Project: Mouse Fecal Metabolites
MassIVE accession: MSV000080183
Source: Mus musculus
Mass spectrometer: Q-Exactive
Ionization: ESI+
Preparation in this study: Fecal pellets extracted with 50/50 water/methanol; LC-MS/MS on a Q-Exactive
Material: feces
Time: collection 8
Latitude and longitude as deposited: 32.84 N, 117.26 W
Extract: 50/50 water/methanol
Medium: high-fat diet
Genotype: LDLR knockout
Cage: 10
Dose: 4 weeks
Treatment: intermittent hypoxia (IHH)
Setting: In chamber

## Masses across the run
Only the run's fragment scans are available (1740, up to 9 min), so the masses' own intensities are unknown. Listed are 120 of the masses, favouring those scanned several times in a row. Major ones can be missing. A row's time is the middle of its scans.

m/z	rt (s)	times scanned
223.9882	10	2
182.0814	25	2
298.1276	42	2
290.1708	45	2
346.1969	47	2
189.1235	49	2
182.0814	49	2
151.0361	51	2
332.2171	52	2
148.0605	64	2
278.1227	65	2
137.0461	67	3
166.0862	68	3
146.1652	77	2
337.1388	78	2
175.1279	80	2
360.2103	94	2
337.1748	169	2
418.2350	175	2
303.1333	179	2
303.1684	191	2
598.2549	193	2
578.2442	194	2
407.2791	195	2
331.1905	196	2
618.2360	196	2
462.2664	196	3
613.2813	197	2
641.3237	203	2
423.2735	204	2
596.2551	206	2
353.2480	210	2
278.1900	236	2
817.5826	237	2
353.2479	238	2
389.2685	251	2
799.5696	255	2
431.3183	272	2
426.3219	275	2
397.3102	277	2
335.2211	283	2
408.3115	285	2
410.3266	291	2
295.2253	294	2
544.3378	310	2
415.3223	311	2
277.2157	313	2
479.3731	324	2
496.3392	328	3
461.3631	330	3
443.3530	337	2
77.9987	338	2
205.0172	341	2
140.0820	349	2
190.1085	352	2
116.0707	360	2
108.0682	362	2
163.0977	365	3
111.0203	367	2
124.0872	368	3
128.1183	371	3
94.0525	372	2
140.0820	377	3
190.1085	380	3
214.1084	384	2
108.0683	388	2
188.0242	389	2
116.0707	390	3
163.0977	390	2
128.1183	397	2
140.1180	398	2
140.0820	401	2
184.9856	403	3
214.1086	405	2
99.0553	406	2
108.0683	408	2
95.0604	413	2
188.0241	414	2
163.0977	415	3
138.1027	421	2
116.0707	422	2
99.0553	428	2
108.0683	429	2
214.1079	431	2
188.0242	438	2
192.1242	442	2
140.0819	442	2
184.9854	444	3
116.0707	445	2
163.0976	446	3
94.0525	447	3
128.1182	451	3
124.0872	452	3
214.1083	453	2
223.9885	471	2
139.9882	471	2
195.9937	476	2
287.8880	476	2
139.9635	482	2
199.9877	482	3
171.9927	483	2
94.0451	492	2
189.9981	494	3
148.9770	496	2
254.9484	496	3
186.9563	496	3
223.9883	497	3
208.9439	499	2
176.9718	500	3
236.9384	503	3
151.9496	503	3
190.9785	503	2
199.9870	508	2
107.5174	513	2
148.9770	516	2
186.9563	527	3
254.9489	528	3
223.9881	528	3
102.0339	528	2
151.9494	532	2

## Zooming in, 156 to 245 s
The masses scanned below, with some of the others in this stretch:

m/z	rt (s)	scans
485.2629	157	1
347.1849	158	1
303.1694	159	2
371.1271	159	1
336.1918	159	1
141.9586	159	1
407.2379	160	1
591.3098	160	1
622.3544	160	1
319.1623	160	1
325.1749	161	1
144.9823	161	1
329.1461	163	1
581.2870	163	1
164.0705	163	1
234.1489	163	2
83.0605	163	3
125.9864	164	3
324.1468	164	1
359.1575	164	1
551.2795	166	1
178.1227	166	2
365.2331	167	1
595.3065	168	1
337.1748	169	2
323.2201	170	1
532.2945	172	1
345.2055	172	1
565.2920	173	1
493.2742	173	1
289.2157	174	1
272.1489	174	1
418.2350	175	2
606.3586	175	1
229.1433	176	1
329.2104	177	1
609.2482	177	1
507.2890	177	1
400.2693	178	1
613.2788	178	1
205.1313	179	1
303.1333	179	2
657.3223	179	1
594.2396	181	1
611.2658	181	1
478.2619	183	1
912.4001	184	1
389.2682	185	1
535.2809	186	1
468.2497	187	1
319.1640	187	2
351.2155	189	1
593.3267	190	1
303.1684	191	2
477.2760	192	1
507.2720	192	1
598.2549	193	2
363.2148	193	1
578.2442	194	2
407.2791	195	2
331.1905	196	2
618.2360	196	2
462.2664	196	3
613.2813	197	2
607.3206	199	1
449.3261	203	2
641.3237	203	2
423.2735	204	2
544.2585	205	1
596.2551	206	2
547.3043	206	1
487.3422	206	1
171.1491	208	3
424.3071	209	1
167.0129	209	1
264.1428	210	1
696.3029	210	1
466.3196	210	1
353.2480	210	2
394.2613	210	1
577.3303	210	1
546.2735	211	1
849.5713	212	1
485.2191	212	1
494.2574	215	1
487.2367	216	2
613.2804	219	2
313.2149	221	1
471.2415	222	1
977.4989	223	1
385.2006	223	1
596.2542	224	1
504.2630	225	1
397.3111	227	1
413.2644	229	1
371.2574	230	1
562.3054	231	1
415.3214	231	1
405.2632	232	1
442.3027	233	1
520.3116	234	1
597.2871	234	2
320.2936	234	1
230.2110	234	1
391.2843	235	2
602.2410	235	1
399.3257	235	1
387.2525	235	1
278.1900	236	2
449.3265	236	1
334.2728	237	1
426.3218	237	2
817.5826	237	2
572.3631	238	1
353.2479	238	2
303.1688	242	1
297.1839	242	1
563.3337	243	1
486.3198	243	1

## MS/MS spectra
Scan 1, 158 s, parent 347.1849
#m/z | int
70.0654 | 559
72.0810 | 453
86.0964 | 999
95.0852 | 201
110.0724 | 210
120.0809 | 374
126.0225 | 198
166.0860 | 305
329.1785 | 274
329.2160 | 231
Small ions: 120.0809 C8H10N+, 95.0852 C7H11+, 86.0964 C5H12N+, 72.0810 C4H10N+, 70.0654 C4H8N+. Commonly read as 120.0809 (phenylalanine immonium), 86.0964 (leucine or isoleucine immonium), 70.0654 (proline immonium), though other structures fit.

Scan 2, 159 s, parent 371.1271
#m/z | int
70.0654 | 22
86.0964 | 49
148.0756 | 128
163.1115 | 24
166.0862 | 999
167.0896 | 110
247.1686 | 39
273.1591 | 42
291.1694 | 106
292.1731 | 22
Precursor loses SO3 to 291.1694. Tentative formulas, best first: C16H23N2O6S+, score 0.36.

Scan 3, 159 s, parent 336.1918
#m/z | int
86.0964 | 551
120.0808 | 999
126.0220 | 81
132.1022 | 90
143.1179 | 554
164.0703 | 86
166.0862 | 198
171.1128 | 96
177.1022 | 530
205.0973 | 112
[M+H]+ of C17H25N3O4; a weak lead is Gly-Leu-Phe, CC(C)CC(NC(=O)CN)C(=O)NC(Cc1ccccc1)C(=O)O or something close to it.
Fragment ions: 86.0964 = C5H12N+ | 120.0808 = C8H10N+ | 132.1022 = C6H14NO2+ | 143.1179 = C7H15N2O+ | 164.0703 = C9H10NO2+ | 166.0862 = C9H12NO2+ | 171.1128 = C8H15N2O2+ | 177.1022 = C10H13N2O+ | 205.0973 = C11H13N2O2+
Structure candidates for C17H25N3O4 [M+H]+, most likely first: Gly-Leu-Phe, CC(C)CC(NC(=O)CN)C(=O)NC(Cc1ccccc1)C(=O)O, p=0.29 | Gly-Phe-Leu, CC(C)CC(NC(=O)C(Cc1ccccc1)NC(=O)CN)C(=O)O, p=0.05 | Gly-Phe-Ile, CCC(C)C(NC(=O)C(Cc1ccccc1)NC(=O)CN)C(=O)O, p=0.05 | Gly-Ile-Phe, CCC(C)C(NC(=O)CN)C(=O)NC(Cc1ccccc1)C(=O)O, p=0.05 | not listed, p=0.56

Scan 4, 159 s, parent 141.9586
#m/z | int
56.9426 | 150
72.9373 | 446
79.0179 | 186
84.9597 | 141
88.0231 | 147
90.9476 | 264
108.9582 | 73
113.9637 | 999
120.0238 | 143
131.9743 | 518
Reads as inorganic or metal-containing ion.

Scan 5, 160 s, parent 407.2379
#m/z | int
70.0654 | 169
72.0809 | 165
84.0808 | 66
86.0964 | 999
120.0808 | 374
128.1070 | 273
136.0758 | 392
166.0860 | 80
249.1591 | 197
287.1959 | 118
Small ions: 120.0808 C8H10N+, 86.0964 C5H12N+, 84.0808 C5H10N+, 72.0809 C4H10N+, 70.0654 C4H8N+. Commonly read as 120.0808 (phenylalanine immonium), 86.0964 (leucine or isoleucine immonium), 70.0654 (proline immonium), though other structures fit.

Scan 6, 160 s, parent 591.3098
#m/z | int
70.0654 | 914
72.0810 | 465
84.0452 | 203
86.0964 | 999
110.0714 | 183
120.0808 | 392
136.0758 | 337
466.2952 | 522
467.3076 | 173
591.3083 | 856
Small ions: 120.0808 C8H10N+, 86.0964 C5H12N+, 84.0452 C4H6NO+, 72.0810 C4H10N+, 70.0654 C4H8N+. Commonly read as 120.0808 (phenylalanine immonium), 86.0964 (leucine or isoleucine immonium), 84.0452 (glutamate or glutamine fragment), though other structures fit.

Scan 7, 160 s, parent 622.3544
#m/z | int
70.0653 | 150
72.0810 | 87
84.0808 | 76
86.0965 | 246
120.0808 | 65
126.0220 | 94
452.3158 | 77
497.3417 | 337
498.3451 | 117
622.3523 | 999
Small ions: 120.0808 C8H10N+, 86.0965 C5H12N+, 84.0808 C5H10N+, 72.0810 C4H10N+, 70.0653 C4H8N+. Commonly read as 120.0808 (phenylalanine immonium), 86.0965 (leucine or isoleucine immonium), 84.0808 (lysine or pipecolate immonium), though other structures fit.

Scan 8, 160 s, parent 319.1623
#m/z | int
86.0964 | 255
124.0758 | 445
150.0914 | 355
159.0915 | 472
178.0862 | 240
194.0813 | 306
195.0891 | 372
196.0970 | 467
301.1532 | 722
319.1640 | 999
Tentative composition C15H24N2NaO4+. Another ion of the same compound would help confirm this.
Fragment ions: 86.0964 = C5H12N+ | 124.0758 = C7H10NO+ | 150.0914 = C9H12NO+ | 159.0915 = C10H11N2+ | 178.0862 = C10H12NO2+ | 194.0813 = C10H12NO3+ | 195.0891 = C10H13NO3+• | 196.0970 = C10H14NO3+ | 301.1532 = C15H22N2NaO3+ | 319.1640 = C15H24N2NaO4+ (precursor)

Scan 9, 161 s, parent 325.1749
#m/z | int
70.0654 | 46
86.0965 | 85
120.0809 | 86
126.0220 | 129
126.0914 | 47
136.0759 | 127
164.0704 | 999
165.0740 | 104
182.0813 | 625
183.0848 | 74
Tentative composition C16H25N2O5+. The call may need more than this one scan.
Fragment ions: 70.0654 = C4H8N+ | 86.0965 = C5H12N+ | 120.0809 = C8H10N+ | 126.0914 = C7H12NO+ | 136.0759 = C8H10NO+ | 164.0704 = C9H10NO2+ | 182.0813 = C9H12NO3+

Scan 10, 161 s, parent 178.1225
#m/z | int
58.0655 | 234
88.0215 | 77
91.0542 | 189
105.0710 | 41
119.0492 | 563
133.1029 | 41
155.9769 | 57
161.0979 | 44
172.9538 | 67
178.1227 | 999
Likely formula C11H15NO ([M+H]+, ion C11H16NO+). This scan alone may not settle the call.
Fragment ions: 58.0655 = C3H8N+ | 91.0542 = C7H7+ | 119.0492 = C8H7O+ | 178.1227 = C11H16NO+ (precursor)

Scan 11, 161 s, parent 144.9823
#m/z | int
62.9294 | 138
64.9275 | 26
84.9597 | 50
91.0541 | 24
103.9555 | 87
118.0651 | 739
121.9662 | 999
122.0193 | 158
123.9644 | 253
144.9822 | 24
Reads as inorganic or metal-containing ion. This scan alone may not settle the call.

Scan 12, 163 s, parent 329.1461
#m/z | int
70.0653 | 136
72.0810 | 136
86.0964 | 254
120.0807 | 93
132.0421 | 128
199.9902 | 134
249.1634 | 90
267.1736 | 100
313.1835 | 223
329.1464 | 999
Tentative composition C16H22N2NaO4+. Another ion of the same compound would help confirm this.

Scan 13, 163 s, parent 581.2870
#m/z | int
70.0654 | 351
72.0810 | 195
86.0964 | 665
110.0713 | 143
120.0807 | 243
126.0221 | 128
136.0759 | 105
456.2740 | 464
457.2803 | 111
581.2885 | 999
Small ions: 120.0807 C8H10N+, 86.0964 C5H12N+, 72.0810 C4H10N+, 70.0654 C4H8N+. Commonly read as 120.0807 (phenylalanine immonium), 86.0964 (leucine or isoleucine immonium), 70.0654 (proline immonium), though other structures fit.

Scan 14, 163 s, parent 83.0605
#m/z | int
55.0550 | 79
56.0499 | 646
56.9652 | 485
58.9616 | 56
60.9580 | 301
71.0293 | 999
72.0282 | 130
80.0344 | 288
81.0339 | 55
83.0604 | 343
Ion formula C4H7N2+; adduct and structure open. This scan alone may not settle the call. Much of the strong signal is not assigned to this ion.

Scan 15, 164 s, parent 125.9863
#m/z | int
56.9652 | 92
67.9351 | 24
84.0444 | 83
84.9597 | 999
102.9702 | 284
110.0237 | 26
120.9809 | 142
Probably not a sample metabolite as such: calcium adduct ion, CaC3H4NO2+.

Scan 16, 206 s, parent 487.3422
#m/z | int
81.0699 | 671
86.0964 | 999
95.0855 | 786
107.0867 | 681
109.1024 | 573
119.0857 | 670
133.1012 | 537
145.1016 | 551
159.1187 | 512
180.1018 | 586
Small ions: 145.1016 C11H13+, 133.1012 C10H13+, 119.0857 C9H11+, 95.0855 C7H11+, 86.0964 C5H12N+, 81.0699 C6H9+. Commonly read as 86.0964 (leucine or isoleucine immonium), though other structures fit.

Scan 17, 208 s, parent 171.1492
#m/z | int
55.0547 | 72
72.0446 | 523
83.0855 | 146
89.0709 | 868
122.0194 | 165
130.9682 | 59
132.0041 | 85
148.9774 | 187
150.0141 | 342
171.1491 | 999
[M+H]+ of C9H18N2O; best candidate, uncertain: 3-Cyclohexyl-1,1-dimethylurea, CN(C)C(=O)NC1CCCCC1.
Fragment ions: 55.0547 = C4H7+ | 72.0446 = C3H6NO+ | 83.0855 = C6H11+ | 89.0709 = C3H9N2O+ | 171.1491 = C9H19N2O+ (precursor)
Structure candidates for C9H18N2O [M+H]+, most likely first: 3-Cyclohexyl-1,1-dimethylurea, CN(C)C(=O)NC1CCCCC1, p=0.62 | not listed, p=0.38

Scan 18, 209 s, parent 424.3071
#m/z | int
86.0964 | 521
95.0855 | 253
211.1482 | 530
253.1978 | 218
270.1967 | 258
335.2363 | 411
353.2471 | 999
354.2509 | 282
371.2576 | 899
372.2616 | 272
Ion formula C24H42NO5+; adduct and structure open. This scan alone may not settle the call.
Fragment ions: 95.0855 = C7H11+ | 211.1482 = C16H19+ | 335.2363 = C24H31O+ | 353.2471 = C24H33O2+ | 371.2576 = C24H35O3+

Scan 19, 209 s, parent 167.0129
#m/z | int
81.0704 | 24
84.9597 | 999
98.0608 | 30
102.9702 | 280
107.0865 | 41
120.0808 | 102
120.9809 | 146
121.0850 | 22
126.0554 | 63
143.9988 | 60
Reads as inorganic or metal-containing ion.

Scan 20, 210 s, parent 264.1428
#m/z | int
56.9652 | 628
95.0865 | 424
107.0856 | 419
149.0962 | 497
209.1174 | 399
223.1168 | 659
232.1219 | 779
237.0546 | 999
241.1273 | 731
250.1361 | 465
Small ions: 107.0856 C8H11+, 95.0865 C7H11+.

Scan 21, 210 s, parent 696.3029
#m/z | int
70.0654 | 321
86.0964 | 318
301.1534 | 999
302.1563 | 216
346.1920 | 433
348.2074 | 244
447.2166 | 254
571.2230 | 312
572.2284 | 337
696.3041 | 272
Likely formula C35H45N5O8S ([M+H]+, ion C35H46N5O8S+).
Fragment ions: 70.0654 = C4H8N+ | 86.0964 = C5H12N+ | 696.3041 = C35H46N5O8S+ (precursor)

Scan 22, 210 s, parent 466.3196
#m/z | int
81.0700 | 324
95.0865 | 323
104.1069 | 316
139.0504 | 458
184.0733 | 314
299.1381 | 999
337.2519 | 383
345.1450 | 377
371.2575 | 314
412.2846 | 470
Small ions: 104.1069 C5H14NO+, 95.0865 C7H11+, 81.0700 C6H9+. Commonly read as 104.1069 (choline), though other structures fit.

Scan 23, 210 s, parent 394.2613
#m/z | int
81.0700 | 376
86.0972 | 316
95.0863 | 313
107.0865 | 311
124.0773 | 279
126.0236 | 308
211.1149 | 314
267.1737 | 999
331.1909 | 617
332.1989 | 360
Tentative composition C22H36NO5+.
Fragment ions: 81.0700 = C6H9+ | 95.0863 = C7H11+ | 107.0865 = C8H11+ | 267.1737 = C19H23O+ | 331.1909 = C20H27O4+ | 332.1989 = C20H28O4+•

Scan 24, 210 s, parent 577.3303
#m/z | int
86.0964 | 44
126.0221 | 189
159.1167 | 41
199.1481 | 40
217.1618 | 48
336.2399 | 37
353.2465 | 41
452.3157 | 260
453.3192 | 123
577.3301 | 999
Tentative composition C31H49N2O6S+.
Fragment ions: 86.0964 = C5H12N+ | 126.0221 = C2H8NO3S+ | 159.1167 = C12H15+ | 199.1481 = C15H19+ | 217.1618 = C12H25OS+ | 336.2399 = C16H34NO6+ | 452.3157 = C29H42NO3+ | 577.3301 = C31H49N2O6S+ (precursor)

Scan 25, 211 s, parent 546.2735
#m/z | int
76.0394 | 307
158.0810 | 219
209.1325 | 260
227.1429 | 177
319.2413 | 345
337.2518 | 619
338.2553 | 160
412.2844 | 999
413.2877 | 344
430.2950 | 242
[M+H]+ of C26H43NO9S; a weak lead is CC(CCC(=O)NCC(=O)O)C1CCC2C3C(O)CC4CC(OS(=O)(=O)O)CCC4(C)C3CC(O)C12C or something close to it.
Fragment ions: 76.0394 = C2H6NO2+ | 158.0810 = C7H12NO3+ | 209.1325 = C16H17+ | 227.1429 = C16H19O+ | 319.2413 = C24H31+ | 337.2518 = C24H33O+ | 412.2844 = C23H40O6+•
Structure candidates for C26H43NO9S [M+H]+, most likely first: CC(CCC(=O)NCC(=O)O)C1CCC2C3C(O)CC4CC(OS(=O)(=O)O)CCC4(C)C3CC(O)C12C, p=0.20 | CC(CCC(=O)NCC(=O)O)C1CCC2C3C(OS(=O)(=O)O)CC4CC(O)CCC4(C)C3CC(O)C12C, p=0.06 | not listed, p=0.74

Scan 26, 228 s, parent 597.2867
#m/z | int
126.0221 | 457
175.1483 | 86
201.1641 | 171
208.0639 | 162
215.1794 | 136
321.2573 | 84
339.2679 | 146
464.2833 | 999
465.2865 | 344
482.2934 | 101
[M+NH4]+ of C26H45NO9S2: Taurochenodeoxycholic acid 3-sulfate, CC(CCC(=O)NCCS(=O)(=O)O)C1CCC2C3C(O)CC4CC(OS(=O)(=O)O)CCC4(C)C3CCC12C, or an isomer much like it.
Fragment ions: 126.0221 = C2H8NO3S+ | 175.1483 = C13H19+ | 201.1641 = C15H21+ | 208.0639 = C7H14NO4S+ | 215.1794 = C16H23+ | 339.2679 = C24H35O+ | 482.2934 = C23H48NO5S2+
Structure candidates for C26H45NO9S2 [M+NH4]+, most likely first: Taurochenodeoxycholic acid 3-sulfate, CC(CCC(=O)NCCS(=O)(=O)O)C1CCC2C3C(O)CC4CC(OS(=O)(=O)O)CCC4(C)C3CCC12C, p=0.38 | Taurochenodeoxycholic acid 7-sulfate, CC(CCC(=O)NCCS(=O)(=O)O)C1CCC2C3C(OS(=O)(=O)O)CC4CC(O)CCC4(C)C3CCC12C, p=0.12 | taurodeoxycholic acid 3-sulfate, CC(CCC(=O)NCCS(=O)(=O)O)C1CCC2C3CCC4CC(OS(=O)(=O)O)CCC4(C)C3CC(O)C12C, p=0.09 | not listed, p=0.41

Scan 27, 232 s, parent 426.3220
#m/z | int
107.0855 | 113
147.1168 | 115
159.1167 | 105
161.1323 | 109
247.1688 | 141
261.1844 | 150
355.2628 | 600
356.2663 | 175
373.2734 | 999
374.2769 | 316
[M+NH4]+ of C24H40O5: cholic acid, CC(CCC(=O)O)C1CCC2C3C(O)CC4CC(O)CCC4(C)C3CC(O)C12C, or an isomer much like it.
Fragment ions: 107.0855 = C8H11+ | 147.1168 = C11H15+ | 159.1167 = C12H15+ | 161.1323 = C12H17+ | 355.2628 = C24H35O2+ | 373.2734 = C24H37O3+
Structure candidates for C24H40O5 [M+NH4]+, most likely first: cholic acid, CC(CCC(=O)O)C1CCC2C3C(O)CC4CC(O)CCC4(C)C3CC(O)C12C, p=0.44 | Muricholic acid, CC(CCC(=O)O)C1CCC2C3C(O)C(O)C4CC(O)CCC4(C)C3CCC12C, p=0.10 | CC(CCC(=O)O)C1C(O)CC2C3C(O)CC4CCCCC4(C)C3CC(O)C21C, p=0.07 | CC(CCC(=O)O)C1CC(O)C2C3CCC4CC(O)CCC4(C)C3C(O)CC12C, p=0.05 | 1,3,12-Trihydroxycholan-24-oic acid, CC(CCC(=O)O)C1CCC2C3CCC4CC(O)CC(O)C4(C)C3CC(O)C12C, p=0.04 | not listed, p=0.30

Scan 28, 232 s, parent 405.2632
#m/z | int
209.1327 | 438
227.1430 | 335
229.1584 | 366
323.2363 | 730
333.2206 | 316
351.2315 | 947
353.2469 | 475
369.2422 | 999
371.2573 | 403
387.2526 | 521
[M+H]+ of C24H36O5. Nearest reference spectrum 3a-7,12-diketo-cholanic-acid, C12(C)C(=O)CC3C(C(=O)CC4CC(O)CCC43C)C1CCC2C(C)CCC(=O)O; the fit is partial, so an isomer is as likely.
Fragment ions: 209.1327 = C16H17+ | 227.1430 = C16H19O+ | 229.1584 = C16H21O+ | 323.2363 = C23H31O+ | 351.2315 = C24H31O2+ | 369.2422 = C24H33O3+ | 387.2526 = C24H35O4+

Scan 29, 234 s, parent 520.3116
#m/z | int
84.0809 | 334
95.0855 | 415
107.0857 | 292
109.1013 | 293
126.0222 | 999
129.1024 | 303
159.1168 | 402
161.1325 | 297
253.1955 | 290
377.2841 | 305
Formula only (level 4): ion C29H46NO5S+; adduct uncertain.
Fragment ions: 84.0809 = C5H10N+ | 95.0855 = C7H11+ | 107.0857 = C8H11+ | 109.1013 = C8H13+ | 126.0222 = C2H8NO3S+ | 159.1168 = C12H15+ | 161.1325 = C12H17+ | 253.1955 = C19H25+ | 377.2841 = C27H37O+

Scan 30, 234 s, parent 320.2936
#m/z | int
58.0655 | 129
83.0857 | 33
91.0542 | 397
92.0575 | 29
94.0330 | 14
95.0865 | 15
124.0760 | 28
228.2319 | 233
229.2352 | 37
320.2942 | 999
Likely formula C21H38NO ([M]+, ion C21H38NO+). Likely class: Benzene and substituted derivatives.
Fragment ions: 58.0655 = C3H8N+ | 83.0857 = C6H11+ | 91.0542 = C7H7+ | 124.0760 = C7H10NO+ | 228.2319 = C14H30NO+ | 320.2942 = C21H38NO+ (precursor)
Structure candidates for C21H38NO [M]+, most likely first: benzyl-(12-hydroxydodecyl)-dimethylazanium, C[N+](C)(CCCCCCCCCCCCO)Cc1ccccc1, p=0.49 | benzyl-(11-hydroxydodecyl)-dimethylazanium, CC(O)CCCCCCCCCC[N+](C)(C)Cc1ccccc1, p=0.08 | benzyl-(2-hydroxydodecyl)-dimethylazanium, CCCCCCCCCCC(O)C[N+](C)(C)Cc1ccccc1, p=0.05 | not listed, p=0.38

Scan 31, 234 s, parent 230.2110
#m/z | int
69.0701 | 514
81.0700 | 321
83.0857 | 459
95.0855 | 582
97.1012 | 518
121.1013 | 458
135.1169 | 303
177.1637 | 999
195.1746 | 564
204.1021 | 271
Ion formula C13H28NO2+; adduct and structure open.
Fragment ions: 69.0701 = C5H9+ | 81.0700 = C6H9+ | 83.0857 = C6H11+ | 95.0855 = C7H11+ | 97.1012 = C7H13+ | 121.1013 = C9H13+ | 135.1169 = C10H15+ | 177.1637 = C13H21+ | 195.1746 = C13H23O+

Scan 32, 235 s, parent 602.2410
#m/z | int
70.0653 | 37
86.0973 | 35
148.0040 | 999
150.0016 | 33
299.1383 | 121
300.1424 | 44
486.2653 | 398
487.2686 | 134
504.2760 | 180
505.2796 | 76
Elutes with scan 26, and the two masses fit one molecule, C26H45NO9S2, as [M+NH4]+ there and [M+Na]+ here. Going by this scan only: [M+Na]+ of C26H45NO9S2; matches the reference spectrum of CC(CCC(=O)NCCS(=O)(=O)O)C1CCC2C3CCC4CC(OS(=O)(=O)O)CCC4(C)C3CC(O)C12C. The spectrum does not separate it from CC(CCC(=O)NCCS(=O)(=O)O)C1CCC2C3C(O)CC4CC(OS(=O)(=O)O)CCC4(C)C3CCC12C.
Fragment ions: 504.2760 = C26H43NNaO5S+

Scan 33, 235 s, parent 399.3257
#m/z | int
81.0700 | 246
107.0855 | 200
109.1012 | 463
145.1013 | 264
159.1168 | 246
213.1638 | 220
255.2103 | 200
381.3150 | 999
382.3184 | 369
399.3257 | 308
Ion formula C27H43O2+; adduct and structure open. Likely class: Steroids and steroid derivatives.
Fragment ions: 81.0700 = C6H9+ | 107.0855 = C8H11+ | 109.1012 = C8H13+ | 145.1013 = C11H13+ | 159.1168 = C12H15+ | 213.1638 = C16H21+ | 255.2103 = C19H27+ | 381.3150 = C27H41O+ | 399.3257 = C27H43O2+ (precursor)

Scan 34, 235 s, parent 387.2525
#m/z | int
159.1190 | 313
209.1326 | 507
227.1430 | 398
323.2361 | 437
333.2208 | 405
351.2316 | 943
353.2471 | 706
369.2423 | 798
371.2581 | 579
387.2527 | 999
Appears at about the same time as scan 28, and the two masses fit one molecule, C24H36O5, as [M+H]+ there and [M+H-H2O]+ here. That would make the ion C24H35O4+.
Fragment ions: 209.1326 = C16H17+ | 227.1430 = C16H19O+ | 323.2361 = C23H31O+ | 333.2208 = C24H29O+ | 351.2316 = C24H31O2+ | 369.2423 = C24H33O3+ | 387.2527 = C24H35O4+ (precursor)

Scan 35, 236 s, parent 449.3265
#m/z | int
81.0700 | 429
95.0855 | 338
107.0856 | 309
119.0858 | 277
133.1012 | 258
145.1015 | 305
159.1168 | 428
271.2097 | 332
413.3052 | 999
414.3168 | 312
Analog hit: cholic acid | CC(CCC(=O)O)C1CCC2C3C(O)CC4CC(O)CCC4(C)C3CC(O)C12C | [M+H-H2O]+ | delta +58.0419 | +C3H6O. (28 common, 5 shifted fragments) Ion formula C27H45O5+. The scaffold is a hypothesis.
Fragment ions: 81.0700 = C6H9+ | 95.0855 = C7H11+ | 107.0856 = C8H11+ | 119.0858 = C9H11+ | 133.1012 = C10H13+ | 145.1015 = C11H13+ | 159.1168 = C12H15+ | 413.3052 = C27H41O3+

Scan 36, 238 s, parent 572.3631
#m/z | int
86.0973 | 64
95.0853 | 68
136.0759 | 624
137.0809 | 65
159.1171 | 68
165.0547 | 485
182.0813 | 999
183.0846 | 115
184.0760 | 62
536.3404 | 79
Likely formula C33H49NO7 ([M+H]+, ion C33H50NO7+).
Fragment ions: 86.0973 = C5H12N+ | 95.0853 = C7H11+ | 136.0759 = C8H10NO+ | 159.1171 = C12H15+ | 165.0547 = C9H9O3+ | 182.0813 = C9H12NO3+ | 184.0760 = C12H10NO+ | 536.3404 = C33H46NO5+

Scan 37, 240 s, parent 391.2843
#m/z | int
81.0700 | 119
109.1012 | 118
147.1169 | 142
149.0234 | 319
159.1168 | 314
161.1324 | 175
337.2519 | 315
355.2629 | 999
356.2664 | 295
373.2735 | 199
Likely formula C24H38O4 ([M+H]+, ion C24H39O4+).
Fragment ions: 81.0700 = C6H9+ | 109.1012 = C8H13+ | 147.1169 = C11H15+ | 149.0234 = C8H5O3+ | 159.1168 = C12H15+ | 161.1324 = C12H17+ | 337.2519 = C24H33O+ | 355.2629 = C24H35O2+ | 373.2735 = C24H37O3+
Structure candidates for C24H38O4 [M+H]+, most likely first: CC(CCC(=O)O)C1CCC2C3CC(=O)C4CC(O)CCC4(C)C3CCC12C, p=0.09 | 3beta,7beta-Dihydroxychol-5-en-24-oic Acid, CC(CCC(=O)O)C1CCC2C3C(O)C=C4CC(O)CCC4(C)C3CCC12C, p=0.05 | not listed, p=0.86

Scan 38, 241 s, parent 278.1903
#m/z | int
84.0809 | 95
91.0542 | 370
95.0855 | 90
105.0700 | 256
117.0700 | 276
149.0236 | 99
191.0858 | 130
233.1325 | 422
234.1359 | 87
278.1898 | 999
Ion formula C20H24N+; adduct and structure open.
Fragment ions: 84.0809 = C5H10N+ | 91.0542 = C7H7+ | 95.0855 = C7H11+ | 105.0700 = C8H9+ | 117.0700 = C9H9+ | 191.0858 = C15H11+ | 233.1325 = C18H17+ | 278.1898 = C20H24N+ (precursor)

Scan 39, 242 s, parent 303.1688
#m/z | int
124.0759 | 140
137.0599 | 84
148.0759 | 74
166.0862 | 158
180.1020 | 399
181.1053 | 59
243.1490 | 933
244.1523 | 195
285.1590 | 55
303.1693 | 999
Likely formula C17H22N2O3 ([M+H]+, ion C17H23N2O3+).
Fragment ions: 124.0759 = C7H10NO+ | 137.0599 = C8H9O2+ | 148.0759 = C9H10NO+ | 166.0862 = C9H12NO2+ | 180.1020 = C10H14NO2+ | 243.1490 = C15H19N2O+ | 285.1590 = C17H21N2O2+ | 303.1693 = C17H23N2O3+ (precursor)
Structure candidates for C17H22N2O3 [M+H]+, most likely first: CCC1=C(C)C(=O)NC1=Cc1[nH]c(C)c(CCC(=O)O)c1C, p=0.16 | not listed, p=0.84

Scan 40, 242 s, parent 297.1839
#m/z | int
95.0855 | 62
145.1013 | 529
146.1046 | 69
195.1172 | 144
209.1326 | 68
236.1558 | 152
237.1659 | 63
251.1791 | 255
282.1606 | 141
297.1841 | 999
Ion formula C20H25O2+; adduct and structure open. Likely class: Prenol lipids.
Fragment ions: 95.0855 = C7H11+ | 145.1013 = C11H13+ | 195.1172 = C15H15+ | 209.1326 = C16H17+ | 236.1558 = C18H20+• | 251.1791 = C19H23+ | 282.1606 = C19H22O2+• | 297.1841 = C20H25O2+ (precursor)

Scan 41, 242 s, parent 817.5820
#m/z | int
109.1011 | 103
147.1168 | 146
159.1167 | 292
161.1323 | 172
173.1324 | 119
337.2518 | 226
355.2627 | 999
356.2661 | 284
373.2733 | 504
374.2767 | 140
Comes out with scan 27, and the two masses fit one molecule, C24H40O5, as [M+NH4]+ there and [2M+H]+ here. That would make the ion C48H81O10+.
Fragment ions: 109.1011 = C8H13+ | 147.1168 = C11H15+ | 159.1167 = C12H15+ | 161.1323 = C12H17+ | 173.1324 = C13H17+ | 337.2518 = C24H33O+ | 355.2627 = C24H35O2+ | 373.2733 = C24H37O3+

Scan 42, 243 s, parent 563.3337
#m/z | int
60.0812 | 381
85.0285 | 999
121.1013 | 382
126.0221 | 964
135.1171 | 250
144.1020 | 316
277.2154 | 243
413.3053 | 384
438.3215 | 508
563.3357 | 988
Likely formula C27H50N2O8S ([M+H]+, ion C27H51N2O8S+).
Fragment ions: 60.0812 = C3H10N+ | 85.0285 = C4H5O2+ | 121.1013 = C9H13+ | 126.0221 = C2H8NO3S+ | 135.1171 = C10H15+ | 144.1020 = C7H14NO2+ | 277.2154 = C18H29O2+ | 438.3215 = C25H44NO5+ | 563.3357 = C27H51N2O8S+ (precursor)
Structure candidates for C27H50N2O8S [M+H]+, most likely first: C[N+](C)(C)CC(CC(=O)[O-])OC(=O)CCCCCCCC=CCCCCCCCC(=O)NCCS(=O)(=O)O (in silico), p=0.19 | not listed, p=0.81

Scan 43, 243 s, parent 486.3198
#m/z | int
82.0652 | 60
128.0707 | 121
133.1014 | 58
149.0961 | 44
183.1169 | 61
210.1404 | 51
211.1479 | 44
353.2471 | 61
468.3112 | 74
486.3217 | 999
Ion formula C29H44NO5+; adduct and structure open.
Fragment ions: 82.0652 = C5H8N+ | 128.0707 = C6H10NO2+ | 133.1014 = C10H13+ | 149.0961 = C10H13O+ | 183.1169 = C14H15+ | 210.1404 = C16H18+• | 211.1479 = C16H19+ | 353.2471 = C24H33O2+ | 468.3112 = C29H42NO4+ | 486.3217 = C29H44NO5+ (precursor)

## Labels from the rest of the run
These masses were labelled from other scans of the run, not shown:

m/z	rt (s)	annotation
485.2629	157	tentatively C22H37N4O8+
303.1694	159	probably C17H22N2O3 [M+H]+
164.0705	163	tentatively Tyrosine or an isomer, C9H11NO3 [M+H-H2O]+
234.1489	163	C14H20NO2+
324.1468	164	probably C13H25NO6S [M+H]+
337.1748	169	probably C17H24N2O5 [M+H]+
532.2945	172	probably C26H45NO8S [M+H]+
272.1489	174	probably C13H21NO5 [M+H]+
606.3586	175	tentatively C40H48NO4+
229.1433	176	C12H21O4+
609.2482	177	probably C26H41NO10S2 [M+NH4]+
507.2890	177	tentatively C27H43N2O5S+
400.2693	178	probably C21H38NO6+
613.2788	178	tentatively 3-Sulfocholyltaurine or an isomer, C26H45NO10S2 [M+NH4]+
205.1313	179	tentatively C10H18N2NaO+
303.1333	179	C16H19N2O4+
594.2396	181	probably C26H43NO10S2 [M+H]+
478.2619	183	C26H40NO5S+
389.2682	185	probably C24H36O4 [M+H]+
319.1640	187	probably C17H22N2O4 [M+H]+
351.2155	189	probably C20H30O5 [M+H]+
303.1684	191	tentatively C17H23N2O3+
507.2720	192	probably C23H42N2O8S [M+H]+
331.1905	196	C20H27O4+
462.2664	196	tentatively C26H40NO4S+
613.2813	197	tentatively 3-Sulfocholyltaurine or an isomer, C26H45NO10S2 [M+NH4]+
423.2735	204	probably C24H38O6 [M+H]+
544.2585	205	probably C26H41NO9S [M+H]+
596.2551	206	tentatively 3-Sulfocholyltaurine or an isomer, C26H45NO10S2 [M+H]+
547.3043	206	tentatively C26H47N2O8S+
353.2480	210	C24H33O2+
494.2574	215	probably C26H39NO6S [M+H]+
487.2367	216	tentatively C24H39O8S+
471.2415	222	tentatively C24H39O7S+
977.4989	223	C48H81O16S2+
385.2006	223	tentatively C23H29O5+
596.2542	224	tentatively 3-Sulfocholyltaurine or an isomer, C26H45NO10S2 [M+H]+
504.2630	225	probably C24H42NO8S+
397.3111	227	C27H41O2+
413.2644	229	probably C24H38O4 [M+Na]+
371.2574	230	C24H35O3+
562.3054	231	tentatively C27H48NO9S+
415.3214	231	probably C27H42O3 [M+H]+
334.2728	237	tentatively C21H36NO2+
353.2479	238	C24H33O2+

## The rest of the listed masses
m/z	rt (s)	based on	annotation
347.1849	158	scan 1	unlabelled
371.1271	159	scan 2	unlabelled
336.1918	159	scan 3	tentatively Gly-Leu-Phe or an isomer, C17H25N3O4 [M+H]+
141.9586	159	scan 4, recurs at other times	probably an inorganic or metal-containing ion (perhaps background, or a peak's tail)
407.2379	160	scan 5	unlabelled
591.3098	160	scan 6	unlabelled
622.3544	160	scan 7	unlabelled
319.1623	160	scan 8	tentatively C15H24N2NaO4+
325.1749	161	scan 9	tentatively C16H25N2O5+
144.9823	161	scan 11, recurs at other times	probably an inorganic or metal-containing ion (perhaps background, or a peak's tail)
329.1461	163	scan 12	tentatively C16H22N2NaO4+
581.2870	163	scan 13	unlabelled
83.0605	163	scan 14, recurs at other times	probably C4H7N2+ (the spectrum may be mixed) (perhaps background, or a peak's tail)
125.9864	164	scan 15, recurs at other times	probably a calcium adduct ion (perhaps background, or a peak's tail)
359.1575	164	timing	probably [M+Na]+ of the molecule that gives 337.1748 (C17H24N2O5)
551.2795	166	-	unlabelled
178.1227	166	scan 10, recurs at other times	probably C11H15NO [M+H]+ (perhaps background, or a peak's tail)
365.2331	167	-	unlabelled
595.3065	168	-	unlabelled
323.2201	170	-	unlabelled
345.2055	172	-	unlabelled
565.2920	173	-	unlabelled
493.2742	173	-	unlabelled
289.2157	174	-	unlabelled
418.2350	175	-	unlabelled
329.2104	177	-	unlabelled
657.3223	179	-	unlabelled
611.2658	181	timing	probably [M+NH4]+ of the molecule that gives 594.2396 (C26H43NO10S2)
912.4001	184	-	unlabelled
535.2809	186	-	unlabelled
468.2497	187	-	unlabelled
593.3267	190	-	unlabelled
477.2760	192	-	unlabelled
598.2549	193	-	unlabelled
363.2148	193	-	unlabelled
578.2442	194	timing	probably [M+H-H2O]+ of the molecule that gives 613.2813 (tentatively 3-Sulfocholyltaurine or an isomer)
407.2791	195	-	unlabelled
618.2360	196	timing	probably [M+Na]+ of the molecule that gives 613.2813 (tentatively 3-Sulfocholyltaurine or an isomer)
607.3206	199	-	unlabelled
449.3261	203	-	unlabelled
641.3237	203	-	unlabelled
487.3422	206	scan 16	unlabelled
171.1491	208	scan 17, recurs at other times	tentatively 3-Cyclohexyl-1,1-dimethylurea, C9H18N2O [M+H]+ (perhaps background, or a peak's tail)
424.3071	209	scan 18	probably C24H42NO5+
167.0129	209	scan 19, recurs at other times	probably an inorganic or metal-containing ion (perhaps background, or a peak's tail)
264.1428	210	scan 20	unlabelled
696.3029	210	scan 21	probably C35H45N5O8S [M+H]+
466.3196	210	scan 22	unlabelled
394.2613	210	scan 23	tentatively C22H36NO5+
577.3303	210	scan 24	tentatively C31H49N2O6S+
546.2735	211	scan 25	tentatively CC(CCC(=O)NCC(=O)O)C1CCC2C3C(O)CC4CC(OS(=O)(=O)O)CCC4(C)C3CC(O)C12C or an isomer, C26H43NO9S [M+H]+
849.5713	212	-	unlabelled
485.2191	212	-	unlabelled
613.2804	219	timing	probably [M+NH4]+ of the molecule that gives 596.2542 (tentatively 3-Sulfocholyltaurine or an isomer)
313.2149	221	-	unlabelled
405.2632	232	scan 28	tentatively 3a-7,12-diketo-cholanic-acid or an isomer, C24H36O5 [M+H]+
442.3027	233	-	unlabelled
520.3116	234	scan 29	C29H46NO5S+
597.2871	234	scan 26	Taurochenodeoxycholic acid 3-sulfate or an isomer, C26H45NO9S2 [M+NH4]+
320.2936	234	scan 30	probably C21H38NO [M]+
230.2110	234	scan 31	C13H28NO2+
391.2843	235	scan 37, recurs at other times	probably C24H38O4 [M+H]+ (perhaps background, or a peak's tail)
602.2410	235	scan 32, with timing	putatively CC(CCC(=O)NCCS(=O)(=O)O)C1CCC2C3CCC4CC(OS(=O)(=O)O)CCC4(C)C3CC(O)C12C or an isomer, C26H45NO9S2 [M+Na]+, though it may just be [M+Na]+ of the molecule that gives 597.2871 (Taurochenodeoxycholic acid 3-sulfate or an isomer)
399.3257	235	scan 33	C27H43O2+
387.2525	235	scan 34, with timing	probably [M+H-H2O]+ of the molecule that gives 405.2632 (tentatively 3a-7,12-diketo-cholanic-acid or an isomer)
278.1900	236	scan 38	C20H24N+
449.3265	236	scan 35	C27H45O5+
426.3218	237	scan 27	cholic acid or an isomer, C24H40O5 [M+NH4]+
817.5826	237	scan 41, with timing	probably [2M+H]+ of the molecule that gives 426.3218 (cholic acid or an isomer)
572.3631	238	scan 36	probably C33H49NO7 [M+H]+
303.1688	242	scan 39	probably C17H22N2O3 [M+H]+
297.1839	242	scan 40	C20H25O2+
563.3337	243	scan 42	probably C27H50N2O8S [M+H]+
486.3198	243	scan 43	C29H44NO5+

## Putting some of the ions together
- At 169 s, 2 masses probably come from one molecule, C17H24N2O5: 337.1748 [M+H]+ and 359.1575 [M+Na]+.
- At 181 s, 2 masses probably come from one molecule, C26H43NO10S2: 594.2396 [M+H]+ and 611.2658 [M+NH4]+.
- At 197 s, 3 masses probably come from one molecule, tentatively 3-Sulfocholyltaurine or an isomer (C26H45NO10S2): 613.2813 [M+NH4]+, 618.2360 [M+Na]+ and 578.2442 [M+H-H2O]+.
- At 224 s, 2 masses probably come from one molecule, tentatively 3-Sulfocholyltaurine or an isomer (C26H45NO10S2): 596.2542 [M+H]+ and 613.2804 [M+NH4]+.
- At 232 s, 2 masses probably come from one molecule, tentatively 3a-7,12-diketo-cholanic-acid or an isomer (C24H36O5): 405.2632 [M+H]+ and 387.2525 [M+H-H2O]+.
- At 237 s, 2 masses probably come from one molecule, cholic acid or an isomer (C24H40O5): 426.3218 [M+NH4]+ and 817.5826 [2M+H]+.